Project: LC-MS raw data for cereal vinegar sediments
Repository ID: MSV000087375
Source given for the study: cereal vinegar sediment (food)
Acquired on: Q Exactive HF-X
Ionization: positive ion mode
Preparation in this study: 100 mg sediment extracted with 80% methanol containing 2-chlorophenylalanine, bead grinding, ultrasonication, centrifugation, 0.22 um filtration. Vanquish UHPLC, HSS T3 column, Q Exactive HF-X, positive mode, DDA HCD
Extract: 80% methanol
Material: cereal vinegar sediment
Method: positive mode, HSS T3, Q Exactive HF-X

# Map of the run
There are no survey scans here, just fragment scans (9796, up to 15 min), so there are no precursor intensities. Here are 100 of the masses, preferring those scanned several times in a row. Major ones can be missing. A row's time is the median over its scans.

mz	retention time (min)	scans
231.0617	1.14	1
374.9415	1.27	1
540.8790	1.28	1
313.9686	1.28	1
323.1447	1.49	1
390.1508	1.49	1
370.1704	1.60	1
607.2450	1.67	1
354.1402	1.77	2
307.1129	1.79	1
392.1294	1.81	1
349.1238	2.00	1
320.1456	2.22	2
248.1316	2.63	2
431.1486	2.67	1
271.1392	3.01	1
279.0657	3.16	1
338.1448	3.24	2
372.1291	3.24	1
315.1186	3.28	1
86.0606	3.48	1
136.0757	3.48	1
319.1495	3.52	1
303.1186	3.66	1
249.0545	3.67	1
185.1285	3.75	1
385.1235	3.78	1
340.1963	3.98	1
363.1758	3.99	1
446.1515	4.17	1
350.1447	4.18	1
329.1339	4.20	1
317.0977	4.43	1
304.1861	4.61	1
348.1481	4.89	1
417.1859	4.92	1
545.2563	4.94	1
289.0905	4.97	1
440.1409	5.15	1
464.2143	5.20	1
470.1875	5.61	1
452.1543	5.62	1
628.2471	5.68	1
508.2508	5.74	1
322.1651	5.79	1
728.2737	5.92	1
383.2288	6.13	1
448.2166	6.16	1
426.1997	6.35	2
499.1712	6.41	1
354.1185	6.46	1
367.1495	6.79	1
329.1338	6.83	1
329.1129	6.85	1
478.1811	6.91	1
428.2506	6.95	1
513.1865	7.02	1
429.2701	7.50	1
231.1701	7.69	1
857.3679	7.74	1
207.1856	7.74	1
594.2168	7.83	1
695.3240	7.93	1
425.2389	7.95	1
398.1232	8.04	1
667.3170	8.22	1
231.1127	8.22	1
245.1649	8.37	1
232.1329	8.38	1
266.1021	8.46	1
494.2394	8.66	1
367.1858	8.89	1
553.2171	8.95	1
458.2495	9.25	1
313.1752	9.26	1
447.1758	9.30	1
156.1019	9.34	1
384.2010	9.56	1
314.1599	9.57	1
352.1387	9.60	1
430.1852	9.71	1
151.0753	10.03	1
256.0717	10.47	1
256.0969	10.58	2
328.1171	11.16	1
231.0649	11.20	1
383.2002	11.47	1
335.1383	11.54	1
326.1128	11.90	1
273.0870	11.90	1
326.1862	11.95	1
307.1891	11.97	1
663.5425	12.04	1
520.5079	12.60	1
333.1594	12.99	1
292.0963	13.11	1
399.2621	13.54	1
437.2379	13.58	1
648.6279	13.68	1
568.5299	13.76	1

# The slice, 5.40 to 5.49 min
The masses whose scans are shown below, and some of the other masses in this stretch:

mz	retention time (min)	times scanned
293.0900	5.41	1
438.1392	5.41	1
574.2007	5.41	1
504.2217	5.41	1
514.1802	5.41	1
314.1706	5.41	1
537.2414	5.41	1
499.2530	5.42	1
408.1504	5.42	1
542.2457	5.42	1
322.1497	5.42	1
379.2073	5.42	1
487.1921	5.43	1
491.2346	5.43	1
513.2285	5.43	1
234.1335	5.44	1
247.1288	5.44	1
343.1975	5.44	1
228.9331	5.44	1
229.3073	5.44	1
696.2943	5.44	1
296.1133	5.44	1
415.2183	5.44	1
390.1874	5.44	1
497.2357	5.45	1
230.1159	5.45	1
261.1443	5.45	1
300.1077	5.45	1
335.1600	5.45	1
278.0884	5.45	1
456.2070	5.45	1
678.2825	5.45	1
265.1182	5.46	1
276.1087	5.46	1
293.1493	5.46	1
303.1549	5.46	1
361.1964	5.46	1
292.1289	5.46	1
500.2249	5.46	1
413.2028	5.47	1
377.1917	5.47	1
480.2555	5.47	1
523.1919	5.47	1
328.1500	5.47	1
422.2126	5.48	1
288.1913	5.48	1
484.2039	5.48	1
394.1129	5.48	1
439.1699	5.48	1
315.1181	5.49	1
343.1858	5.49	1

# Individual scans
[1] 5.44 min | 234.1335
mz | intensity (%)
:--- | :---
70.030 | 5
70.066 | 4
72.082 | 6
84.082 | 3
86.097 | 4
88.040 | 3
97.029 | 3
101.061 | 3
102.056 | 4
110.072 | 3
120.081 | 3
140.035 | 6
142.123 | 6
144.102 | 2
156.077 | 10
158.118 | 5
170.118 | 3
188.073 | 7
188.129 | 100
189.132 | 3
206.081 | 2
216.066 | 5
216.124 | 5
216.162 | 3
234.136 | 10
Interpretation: Composition C10H20NO5+; not identified further.
Peak formulas, by exact mass: 70.030 = C3H4NO+ loss of C7H16O4; 72.082 = C4H10N+ loss of C6H10O5; 86.097 = C5H12N+ loss of C5H8O5; 142.123 = C8H16NO+ loss of C2H4O4; 158.118 = C8H16NO2+ loss of C2H4O3; 188.129 = C9H18NO3+ loss of CH2O2; 216.124 = C10H18NO4+ loss of H2O; 234.136 = C10H20NO5+ precursor

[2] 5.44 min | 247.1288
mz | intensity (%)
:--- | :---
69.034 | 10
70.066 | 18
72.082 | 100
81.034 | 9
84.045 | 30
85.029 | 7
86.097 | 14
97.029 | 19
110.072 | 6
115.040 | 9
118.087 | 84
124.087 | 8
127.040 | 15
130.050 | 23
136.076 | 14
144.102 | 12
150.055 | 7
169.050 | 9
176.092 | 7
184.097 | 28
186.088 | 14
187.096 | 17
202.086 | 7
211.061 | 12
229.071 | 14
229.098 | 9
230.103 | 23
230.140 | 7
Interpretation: Composition C10H19N2O5+; not identified further. Likely class: Carboxylic acids and derivatives.
Peak formulas, by exact mass: 69.034 = C4H5O+ loss of C6H14N2O4; 70.066 = C4H8N+ loss of C6H11NO5; 72.082 = C4H10N+ loss of C6H9NO5; 81.034 = C5H5O+ loss of C5H14N2O4; 84.045 = C4H6NO+ loss of C6H13NO4; 85.029 = C4H5O2+ loss of C6H14N2O3; 86.097 = C5H12N+ loss of C5H7NO5; 97.029 = C5H5O2+ loss of C5H14N2O3; 115.040 = C5H7O3+ loss of C5H12N2O2; 118.087 = C5H12NO2+ loss of C5H7NO3; 127.040 = C6H7O3+ loss of C4H12N2O2; 130.050 = C5H8NO3+ loss of C5H11NO2; 136.076 = C8H10NO+; 144.102 = C7H14NO2+ loss of C3H5NO3; 150.055 = C8H8NO2+; 169.050 = C8H9O4+; 176.092 = C7H14NO4+ loss of C3H5NO; 184.097 = C9H14NO3+ loss of CH5NO2; 230.103 = C10H16NO5+ loss of NH3

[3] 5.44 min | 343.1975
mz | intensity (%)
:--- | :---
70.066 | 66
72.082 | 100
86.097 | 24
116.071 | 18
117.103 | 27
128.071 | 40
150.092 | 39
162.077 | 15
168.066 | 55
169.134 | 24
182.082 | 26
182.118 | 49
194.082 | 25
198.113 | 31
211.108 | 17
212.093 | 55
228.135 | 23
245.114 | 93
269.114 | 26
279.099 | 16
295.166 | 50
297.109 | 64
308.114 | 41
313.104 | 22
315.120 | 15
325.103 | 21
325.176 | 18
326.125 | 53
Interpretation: Small ions: 169.134 C9H17N2O+, 168.066 C8H10NO3+, 162.077 C6H12NO4+, 150.092 C9H12NO+, 128.071 C6H10NO2+, 117.103 C5H13N2O+, 116.071 C5H10NO2+, 86.097 C5H12N+, 72.082 C4H10N+, 70.066 C4H8N+. Possible markers: 86.097 (leucine or isoleucine immonium), 70.066 (proline immonium). Ranked ion formulas (unconfirmed): C15H27N4O5+, score 0.32. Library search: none.

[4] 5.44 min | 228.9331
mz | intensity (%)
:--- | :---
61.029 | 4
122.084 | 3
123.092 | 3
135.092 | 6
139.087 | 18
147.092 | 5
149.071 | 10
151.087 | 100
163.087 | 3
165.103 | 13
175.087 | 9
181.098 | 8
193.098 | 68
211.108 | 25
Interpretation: Formula: undetermined. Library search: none.

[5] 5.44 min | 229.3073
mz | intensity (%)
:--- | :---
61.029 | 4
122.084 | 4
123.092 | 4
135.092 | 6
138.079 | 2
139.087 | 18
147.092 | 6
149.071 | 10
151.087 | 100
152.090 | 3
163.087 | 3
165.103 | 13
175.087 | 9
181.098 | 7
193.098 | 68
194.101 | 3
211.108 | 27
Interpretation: Formula: undetermined. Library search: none.

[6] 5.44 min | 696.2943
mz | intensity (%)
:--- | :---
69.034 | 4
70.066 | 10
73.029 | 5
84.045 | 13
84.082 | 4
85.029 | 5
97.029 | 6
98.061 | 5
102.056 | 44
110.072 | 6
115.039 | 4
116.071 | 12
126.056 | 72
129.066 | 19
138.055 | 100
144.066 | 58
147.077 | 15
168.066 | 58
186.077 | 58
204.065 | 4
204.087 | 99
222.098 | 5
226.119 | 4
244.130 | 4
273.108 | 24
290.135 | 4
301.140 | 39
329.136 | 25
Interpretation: Composition C27H46N5O16+; not identified further.
Peak formulas, by exact mass: 70.066 = C4H8N+; 73.029 = C3H5O2+; 84.045 = C4H6NO+; 85.029 = C4H5O2+; 97.029 = C5H5O2+; 98.061 = C5H8NO+; 102.056 = C4H8NO2+; 110.072 = C5H8N3+; 116.071 = C5H10NO2+; 126.056 = C6H8NO2+; 129.066 = C5H9N2O2+; 138.055 = C7H8NO2+; 144.066 = C6H10NO3+; 147.077 = C5H11N2O3+; 168.066 = C8H10NO3+; 186.077 = C8H12NO4+; 204.087 = C8H14NO5+; 222.098 = C8H16NO6+; 244.130 = C10H18N3O4+; 301.140 = C13H21N2O6+; 329.136 = C14H21N2O7+

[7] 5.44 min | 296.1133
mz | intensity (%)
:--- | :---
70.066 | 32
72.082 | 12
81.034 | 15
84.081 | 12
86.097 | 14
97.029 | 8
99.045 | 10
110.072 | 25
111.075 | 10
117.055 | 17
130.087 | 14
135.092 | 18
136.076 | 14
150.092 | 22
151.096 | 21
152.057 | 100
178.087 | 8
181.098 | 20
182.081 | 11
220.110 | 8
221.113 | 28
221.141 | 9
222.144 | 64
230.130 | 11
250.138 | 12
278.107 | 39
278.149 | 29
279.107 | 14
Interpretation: Tentative composition C14H18NO6+. This scan alone may not settle the call.

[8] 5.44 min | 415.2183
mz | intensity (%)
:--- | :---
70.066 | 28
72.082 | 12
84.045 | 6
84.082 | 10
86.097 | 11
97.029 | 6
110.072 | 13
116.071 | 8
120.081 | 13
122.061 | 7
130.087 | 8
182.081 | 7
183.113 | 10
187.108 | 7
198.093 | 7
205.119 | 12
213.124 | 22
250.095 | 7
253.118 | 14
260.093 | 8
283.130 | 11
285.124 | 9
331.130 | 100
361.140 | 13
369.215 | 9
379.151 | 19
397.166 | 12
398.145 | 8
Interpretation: Small ions: 130.087 C6H12NO2+, 122.061 C7H8NO+, 120.081 C8H10N+, 116.071 C5H10NO2+, 110.072 C5H8N3+, 97.029 C5H5O2+, 86.097 C5H12N+, 84.082 C5H10N+, 84.045 C4H6NO+, 72.082 C4H10N+, 70.066 C4H8N+. Possible markers: 70.066 (proline immonium). Formula: undetermined. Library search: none.

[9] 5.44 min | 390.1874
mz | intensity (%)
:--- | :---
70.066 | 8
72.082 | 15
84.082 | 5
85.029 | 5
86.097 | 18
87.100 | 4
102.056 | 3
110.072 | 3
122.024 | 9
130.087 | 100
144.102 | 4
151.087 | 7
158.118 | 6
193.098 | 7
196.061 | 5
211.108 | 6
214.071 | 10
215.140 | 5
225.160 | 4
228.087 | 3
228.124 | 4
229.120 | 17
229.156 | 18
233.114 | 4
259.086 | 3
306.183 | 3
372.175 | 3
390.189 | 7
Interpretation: Tentative composition C16H28N3O8+.
Peak formulas, by exact mass: 70.066 = C4H8N+; 72.082 = C4H10N+; 84.082 = C5H10N+; 85.029 = C4H5O2+; 86.097 = C5H12N+; 122.024 = C6H4NO2+; 130.087 = C6H12NO2+; 151.087 = C8H11N2O+; 158.118 = C8H16NO2+; 193.098 = C10H13N2O2+ loss of C6H15NO6; 196.061 = C9H10NO4+ loss of C7H18N2O4; 211.108 = C10H15N2O3+ loss of C6H13NO5; 214.071 = C9H12NO5+ loss of C7H16N2O3; 215.140 = C10H19N2O3+ loss of C6H9NO5; 228.124 = C11H18NO4+ loss of C5H10N2O4; 229.120 = C10H17N2O4+ loss of C6H11NO4; 229.156 = C11H21N2O3+ loss of C5H7NO5; 233.114 = C9H17N2O5+ loss of C7H11NO3; 390.189 = C16H28N3O8+ precursor

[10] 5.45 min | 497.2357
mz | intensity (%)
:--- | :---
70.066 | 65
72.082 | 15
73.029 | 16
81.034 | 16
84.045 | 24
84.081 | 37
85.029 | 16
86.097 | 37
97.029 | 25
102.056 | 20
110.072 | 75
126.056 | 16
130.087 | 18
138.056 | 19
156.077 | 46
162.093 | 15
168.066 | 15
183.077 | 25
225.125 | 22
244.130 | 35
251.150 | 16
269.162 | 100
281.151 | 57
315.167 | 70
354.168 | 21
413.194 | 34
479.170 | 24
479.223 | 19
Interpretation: Small ions: 168.066 C8H10NO3+, 156.077 C6H10N3O2+, 138.056 C7H8NO2+, 130.087 C6H12NO2+, 126.056 C6H8NO2+, 110.072 C5H8N3+, 97.029 C5H5O2+, 86.097 C5H12N+, 85.029 C4H5O2+, 84.081 C5H10N+, 84.045 C4H6NO+, 81.034 C5H5O+, 73.029 C3H5O2+, 72.082 C4H10N+, 70.066 C4H8N+. Possible markers: 110.072 (histidine immonium), 86.097 (leucine or isoleucine immonium), 84.081 (lysine or pipecolate immonium). Ranked ion formulas (unconfirmed): C21H33N6O8+, score 0.14. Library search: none.

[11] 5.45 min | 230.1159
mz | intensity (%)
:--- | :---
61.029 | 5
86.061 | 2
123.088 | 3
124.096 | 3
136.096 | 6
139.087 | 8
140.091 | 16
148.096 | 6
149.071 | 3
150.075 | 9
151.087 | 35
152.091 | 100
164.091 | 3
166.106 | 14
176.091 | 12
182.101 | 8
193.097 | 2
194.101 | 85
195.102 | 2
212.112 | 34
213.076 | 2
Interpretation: Small ions: 151.087 C8H11N2O+, 139.087 C7H11N2O+, 61.029 C2H5O2+. Formula: undetermined. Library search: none.

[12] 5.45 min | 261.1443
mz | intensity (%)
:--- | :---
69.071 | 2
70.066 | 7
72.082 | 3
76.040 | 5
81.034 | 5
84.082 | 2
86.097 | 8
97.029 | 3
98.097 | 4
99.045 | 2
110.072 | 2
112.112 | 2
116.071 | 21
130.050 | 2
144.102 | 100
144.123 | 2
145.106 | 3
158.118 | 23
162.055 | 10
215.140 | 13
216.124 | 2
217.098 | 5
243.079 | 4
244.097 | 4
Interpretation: Ion C11H21N2O5+, likely [M+H]+ of C11H20N2O5; structure open.
Peak formulas, by exact mass: 70.066 = C4H8N+ loss of C7H13NO5; 76.040 = C2H6NO2+ loss of C9H15NO3; 81.034 = C5H5O+ loss of C6H16N2O4; 86.097 = C5H12N+ loss of C6H9NO5; 116.071 = C5H10NO2+ loss of C6H11NO3; 144.102 = C7H14NO2+ loss of C4H7NO3; 158.118 = C8H16NO2+ loss of C3H5NO3; 162.055 = C9H8NO2+; 215.140 = C10H19N2O3+ loss of CH2O2

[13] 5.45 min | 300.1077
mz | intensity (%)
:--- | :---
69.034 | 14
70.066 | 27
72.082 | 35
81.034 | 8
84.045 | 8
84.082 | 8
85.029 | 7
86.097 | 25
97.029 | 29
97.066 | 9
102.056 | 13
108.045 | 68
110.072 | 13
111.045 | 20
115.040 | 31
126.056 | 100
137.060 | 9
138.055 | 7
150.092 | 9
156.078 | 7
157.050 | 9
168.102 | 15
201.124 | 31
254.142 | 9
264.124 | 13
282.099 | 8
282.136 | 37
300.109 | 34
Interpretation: Ion C13H18NO7+, likely [M+H]+ of C13H17NO7; structure open.
Peak formulas, by exact mass: 69.034 = C4H5O+; 70.066 = C4H8N+; 72.082 = C4H10N+; 81.034 = C5H5O+; 84.045 = C4H6NO+; 84.082 = C5H10N+; 85.029 = C4H5O2+; 86.097 = C5H12N+; 97.029 = C5H5O2+; 97.066 = C6H9O+; 102.056 = C4H8NO2+ loss of C9H10O5; 108.045 = C6H6NO+ loss of C7H12O6; 111.045 = C6H7O2+ loss of C7H11NO5; 115.040 = C5H7O3+ loss of C8H11NO4; 126.056 = C6H8NO2+ loss of C7H10O5; 137.060 = C8H9O2+ loss of C5H9NO5; 138.055 = C7H8NO2+ loss of C6H10O5; 150.092 = C9H12NO+ loss of C4H6O6; 157.050 = C7H9O4+ loss of C6H9NO3; 168.102 = C9H14NO2+ loss of C4H4O5; 282.099 = C13H16NO6+ loss of H2O; 300.109 = C13H18NO7+ precursor

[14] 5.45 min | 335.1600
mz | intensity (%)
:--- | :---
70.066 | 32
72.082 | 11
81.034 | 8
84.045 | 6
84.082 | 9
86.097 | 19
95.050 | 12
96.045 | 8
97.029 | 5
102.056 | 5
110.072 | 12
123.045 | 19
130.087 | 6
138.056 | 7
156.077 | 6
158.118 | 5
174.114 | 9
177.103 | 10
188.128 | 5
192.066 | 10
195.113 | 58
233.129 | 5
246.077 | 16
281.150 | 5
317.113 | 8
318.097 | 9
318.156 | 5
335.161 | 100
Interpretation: C17H23N2O5+ fits the precursor's mass; [M+H]+ of C17H22N2O5. Structure not assigned.
Peak formulas, by exact mass: 70.066 = C4H8N+; 72.082 = C4H10N+; 81.034 = C5H5O+; 84.045 = C4H6NO+; 84.082 = C5H10N+; 86.097 = C5H12N+; 95.050 = C6H7O+; 96.045 = C5H6NO+; 97.029 = C5H5O2+; 102.056 = C4H8NO2+; 123.045 = C7H7O2+; 130.087 = C6H12NO2+; 138.056 = C7H8NO2+ loss of C10H15NO3; 158.118 = C8H16NO2+ loss of C9H7NO3; 174.114 = C8H16NO3+ loss of C9H7NO2; 177.103 = C10H13N2O+ loss of C7H10O4; 188.128 = C9H18NO3+ loss of C8H5NO2; 192.066 = C10H10NO3+ loss of C7H13NO2; 195.113 = C10H15N2O2+ loss of C7H8O3; 233.129 = C13H17N2O2+ loss of C4H6O3; 246.077 = C13H12NO4+ loss of C4H11NO; 335.161 = C17H23N2O5+ precursor

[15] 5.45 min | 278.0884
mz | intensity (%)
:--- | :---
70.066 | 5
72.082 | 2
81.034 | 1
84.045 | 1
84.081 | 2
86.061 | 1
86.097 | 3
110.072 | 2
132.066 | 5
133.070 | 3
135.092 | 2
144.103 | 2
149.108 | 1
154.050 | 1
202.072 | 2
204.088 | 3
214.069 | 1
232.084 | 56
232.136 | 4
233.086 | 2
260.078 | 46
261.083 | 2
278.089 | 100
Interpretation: C11H12N5O4+ fits the precursor's mass; [M+H]+ of C11H11N5O4. Structure not assigned.
Peak formulas, by exact mass: 70.066 = C4H8N+; 135.092 = C8H11N2+ loss of C3HN3O4; 232.084 = C10H10N5O2+ loss of CH2O2; 260.078 = C11H10N5O3+ loss of H2O; 278.089 = C11H12N5O4+ precursor

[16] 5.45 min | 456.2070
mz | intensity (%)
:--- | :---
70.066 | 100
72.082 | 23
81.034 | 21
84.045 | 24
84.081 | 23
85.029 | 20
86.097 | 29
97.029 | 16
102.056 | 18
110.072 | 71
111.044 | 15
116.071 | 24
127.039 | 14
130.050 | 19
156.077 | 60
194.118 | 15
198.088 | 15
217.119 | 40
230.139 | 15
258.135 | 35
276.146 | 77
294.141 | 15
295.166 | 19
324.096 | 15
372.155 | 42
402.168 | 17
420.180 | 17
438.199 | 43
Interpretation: Losses from the precursor: H2O to 438.199, C6H12O6 to 276.146. Small ions: 156.077 C6H10N3O2+, 116.071 C5H10NO2+, 110.072 C5H8N3+, 102.056 C4H8NO2+, 97.029 C5H5O2+, 86.097 C5H12N+, 85.029 C4H5O2+, 84.081 C5H10N+, 84.045 C4H6NO+, 81.034 C5H5O+, 72.082 C4H10N+, 70.066 C4H8N+. Possible markers: 110.072 (histidine immonium), 86.097 (leucine or isoleucine immonium), 84.081 (lysine or pipecolate immonium). Formula: undetermined. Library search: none.

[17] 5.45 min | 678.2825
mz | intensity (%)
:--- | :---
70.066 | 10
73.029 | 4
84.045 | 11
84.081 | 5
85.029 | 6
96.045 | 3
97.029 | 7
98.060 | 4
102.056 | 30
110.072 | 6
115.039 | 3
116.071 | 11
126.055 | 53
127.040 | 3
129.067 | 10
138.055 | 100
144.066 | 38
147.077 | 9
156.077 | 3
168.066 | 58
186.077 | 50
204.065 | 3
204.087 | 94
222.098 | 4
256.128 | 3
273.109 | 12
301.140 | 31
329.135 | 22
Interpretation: Composition C27H44N5O15+; not identified further.
Peak formulas, by exact mass: 70.066 = C4H8N+; 84.045 = C4H6NO+; 84.081 = C5H10N+; 85.029 = C4H5O2+; 97.029 = C5H5O2+; 102.056 = C4H8NO2+; 110.072 = C5H8N3+; 116.071 = C5H10NO2+; 126.055 = C6H8NO2+; 129.067 = C5H9N2O2+; 138.055 = C7H8NO2+; 144.066 = C6H10NO3+; 147.077 = C5H11N2O3+; 168.066 = C8H10NO3+; 186.077 = C8H12NO4+; 204.087 = C8H14NO5+; 273.109 = C11H17N2O6+; 301.140 = C13H21N2O6+

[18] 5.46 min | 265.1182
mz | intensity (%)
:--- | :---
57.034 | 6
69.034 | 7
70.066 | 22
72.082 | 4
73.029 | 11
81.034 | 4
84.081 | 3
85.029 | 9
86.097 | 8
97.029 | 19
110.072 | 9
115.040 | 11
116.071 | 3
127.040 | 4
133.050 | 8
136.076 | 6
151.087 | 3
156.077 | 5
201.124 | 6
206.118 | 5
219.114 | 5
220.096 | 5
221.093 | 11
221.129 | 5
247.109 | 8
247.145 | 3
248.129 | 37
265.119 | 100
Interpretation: Composition C13H17N2O4+; not identified further.
Peak formulas, by exact mass: 57.034 = C3H5O+; 69.034 = C4H5O+ loss of C9H12N2O3; 70.066 = C4H8N+ loss of C9H9NO4; 72.082 = C4H10N+ loss of C9H7NO4; 73.029 = C3H5O2+ loss of C10H12N2O2; 81.034 = C5H5O+ loss of C8H12N2O3; 84.081 = C5H10N+ loss of C8H7NO4; 85.029 = C4H5O2+ loss of C9H12N2O2; 86.097 = C5H12N+ loss of C8H5NO4; 97.029 = C5H5O2+ loss of C8H12N2O2; 115.040 = C5H7O3+ loss of C8H10N2O; 116.071 = C5H10NO2+ loss of C8H7NO2; 127.040 = C6H7O3+ loss of C7H10N2O; 133.050 = C5H9O4+ loss of C8H8N2; 136.076 = C8H10NO+ loss of C5H7NO3; 151.087 = C8H11N2O+ loss of C5H6O3; 206.118 = C12H16NO2+ loss of CHNO2; 219.114 = C12H15N2O2+ loss of CH2O2; 221.093 = C11H13N2O3+ loss of C2H4O; 221.129 = C12H17N2O2+ loss of CO2; 247.109 = C13H15N2O3+ loss of H2O; 265.119 = C13H17N2O4+ precursor

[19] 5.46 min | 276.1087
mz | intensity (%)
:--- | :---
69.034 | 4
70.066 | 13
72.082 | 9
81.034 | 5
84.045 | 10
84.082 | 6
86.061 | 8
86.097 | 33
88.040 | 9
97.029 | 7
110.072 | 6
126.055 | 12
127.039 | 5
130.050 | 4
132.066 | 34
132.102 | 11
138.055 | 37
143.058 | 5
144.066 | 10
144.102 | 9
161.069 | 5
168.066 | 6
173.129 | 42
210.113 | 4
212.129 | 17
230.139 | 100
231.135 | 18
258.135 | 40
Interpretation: Tentative composition C11H18NO7+. Another ion of the same compound would help confirm this.

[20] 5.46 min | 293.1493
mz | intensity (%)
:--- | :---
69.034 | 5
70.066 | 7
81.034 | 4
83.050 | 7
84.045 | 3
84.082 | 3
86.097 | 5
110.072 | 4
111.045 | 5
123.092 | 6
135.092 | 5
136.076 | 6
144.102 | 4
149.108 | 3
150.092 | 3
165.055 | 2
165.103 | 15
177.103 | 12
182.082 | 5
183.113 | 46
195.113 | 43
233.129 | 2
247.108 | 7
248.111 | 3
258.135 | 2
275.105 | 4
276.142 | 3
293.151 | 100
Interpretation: Tentative composition C15H21N2O4+.
Peak formulas, by exact mass: 69.034 = C4H5O+; 70.066 = C4H8N+; 81.034 = C5H5O+; 83.050 = C5H7O+; 84.045 = C4H6NO+; 84.082 = C5H10N+; 86.097 = C5H12N+; 111.045 = C6H7O2+ loss of C9H14N2O2; 123.092 = C7H11N2+ loss of C8H10O4; 135.092 = C8H11N2+ loss of C7H10O4; 136.076 = C8H10NO+ loss of C7H11NO3; 144.102 = C7H14NO2+ loss of C8H7NO2; 149.108 = C9H13N2+ loss of C6H8O4; 150.092 = C9H12NO+ loss of C6H9NO3; 165.055 = C9H9O3+ loss of C6H12N2O; 165.103 = C9H13N2O+ loss of C6H8O3; 177.103 = C10H13N2O+ loss of C5H8O3; 182.082 = C9H12NO3+ loss of C6H9NO; 183.113 = C9H15N2O2+ loss of C6H6O2; 195.113 = C10H15N2O2+ loss of C5H6O2; 233.129 = C13H17N2O2+ loss of C2H4O2; 247.108 = C13H15N2O3+ loss of C2H6O; 293.151 = C15H21N2O4+ precursor

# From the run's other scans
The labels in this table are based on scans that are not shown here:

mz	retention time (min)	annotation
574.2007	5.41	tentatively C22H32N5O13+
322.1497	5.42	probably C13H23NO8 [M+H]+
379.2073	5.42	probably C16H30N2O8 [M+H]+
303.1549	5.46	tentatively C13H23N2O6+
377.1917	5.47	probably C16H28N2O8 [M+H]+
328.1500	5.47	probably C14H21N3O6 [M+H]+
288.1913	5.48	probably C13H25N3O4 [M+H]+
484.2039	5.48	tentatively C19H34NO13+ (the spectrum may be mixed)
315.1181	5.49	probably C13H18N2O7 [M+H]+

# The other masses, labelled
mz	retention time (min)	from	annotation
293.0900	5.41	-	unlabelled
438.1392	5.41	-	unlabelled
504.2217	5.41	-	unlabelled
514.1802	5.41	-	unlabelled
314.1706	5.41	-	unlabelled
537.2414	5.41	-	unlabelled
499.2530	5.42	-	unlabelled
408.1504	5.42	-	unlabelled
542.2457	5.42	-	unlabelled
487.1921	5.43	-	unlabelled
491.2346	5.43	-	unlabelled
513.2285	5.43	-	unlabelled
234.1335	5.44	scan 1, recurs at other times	C10H20NO5+ (perhaps background, or a peak's tail)
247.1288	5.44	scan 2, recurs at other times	C10H19N2O5+ (perhaps background, or a peak's tail)
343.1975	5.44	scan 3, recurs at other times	unlabelled (perhaps background, or a peak's tail)
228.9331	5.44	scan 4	unlabelled
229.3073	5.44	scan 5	unlabelled
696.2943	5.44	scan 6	C27H46N5O16+
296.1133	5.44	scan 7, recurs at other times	tentatively C14H18NO6+ (perhaps background, or a peak's tail)
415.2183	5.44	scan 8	unlabelled
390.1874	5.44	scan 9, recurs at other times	tentatively C16H28N3O8+ (perhaps background, or a peak's tail)
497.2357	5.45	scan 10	unlabelled
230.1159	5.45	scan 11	unlabelled
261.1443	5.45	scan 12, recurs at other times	probably C11H20N2O5 [M+H]+ (perhaps background, or a peak's tail)
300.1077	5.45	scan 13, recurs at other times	probably C13H17NO7 [M+H]+ (perhaps background, or a peak's tail)
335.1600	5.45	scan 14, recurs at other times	probably C17H22N2O5 [M+H]+ (perhaps background, or a peak's tail)
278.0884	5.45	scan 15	probably C11H11N5O4 [M+H]+
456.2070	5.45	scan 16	unlabelled
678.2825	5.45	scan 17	C27H44N5O15+
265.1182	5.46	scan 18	C13H17N2O4+
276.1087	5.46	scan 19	tentatively C11H18NO7+
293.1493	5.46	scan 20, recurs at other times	tentatively C15H21N2O4+ (perhaps background, or a peak's tail)
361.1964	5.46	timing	probably [M+H-H2O]+ of the molecule that gives 379.2073 (C16H30N2O8)
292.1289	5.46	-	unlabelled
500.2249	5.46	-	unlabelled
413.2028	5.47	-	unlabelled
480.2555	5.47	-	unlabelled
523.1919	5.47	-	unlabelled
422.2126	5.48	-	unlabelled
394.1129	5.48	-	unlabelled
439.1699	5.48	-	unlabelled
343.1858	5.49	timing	probably [M+H-2H2O]+ of the molecule that gives 379.2073 (C16H30N2O8)

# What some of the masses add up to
- At 5.42 min, 3 masses probably come from one molecule, C16H30N2O8: 379.2073 [M+H]+, 361.1964 [M+H-H2O]+ and 343.1858 [M+H-2H2O]+.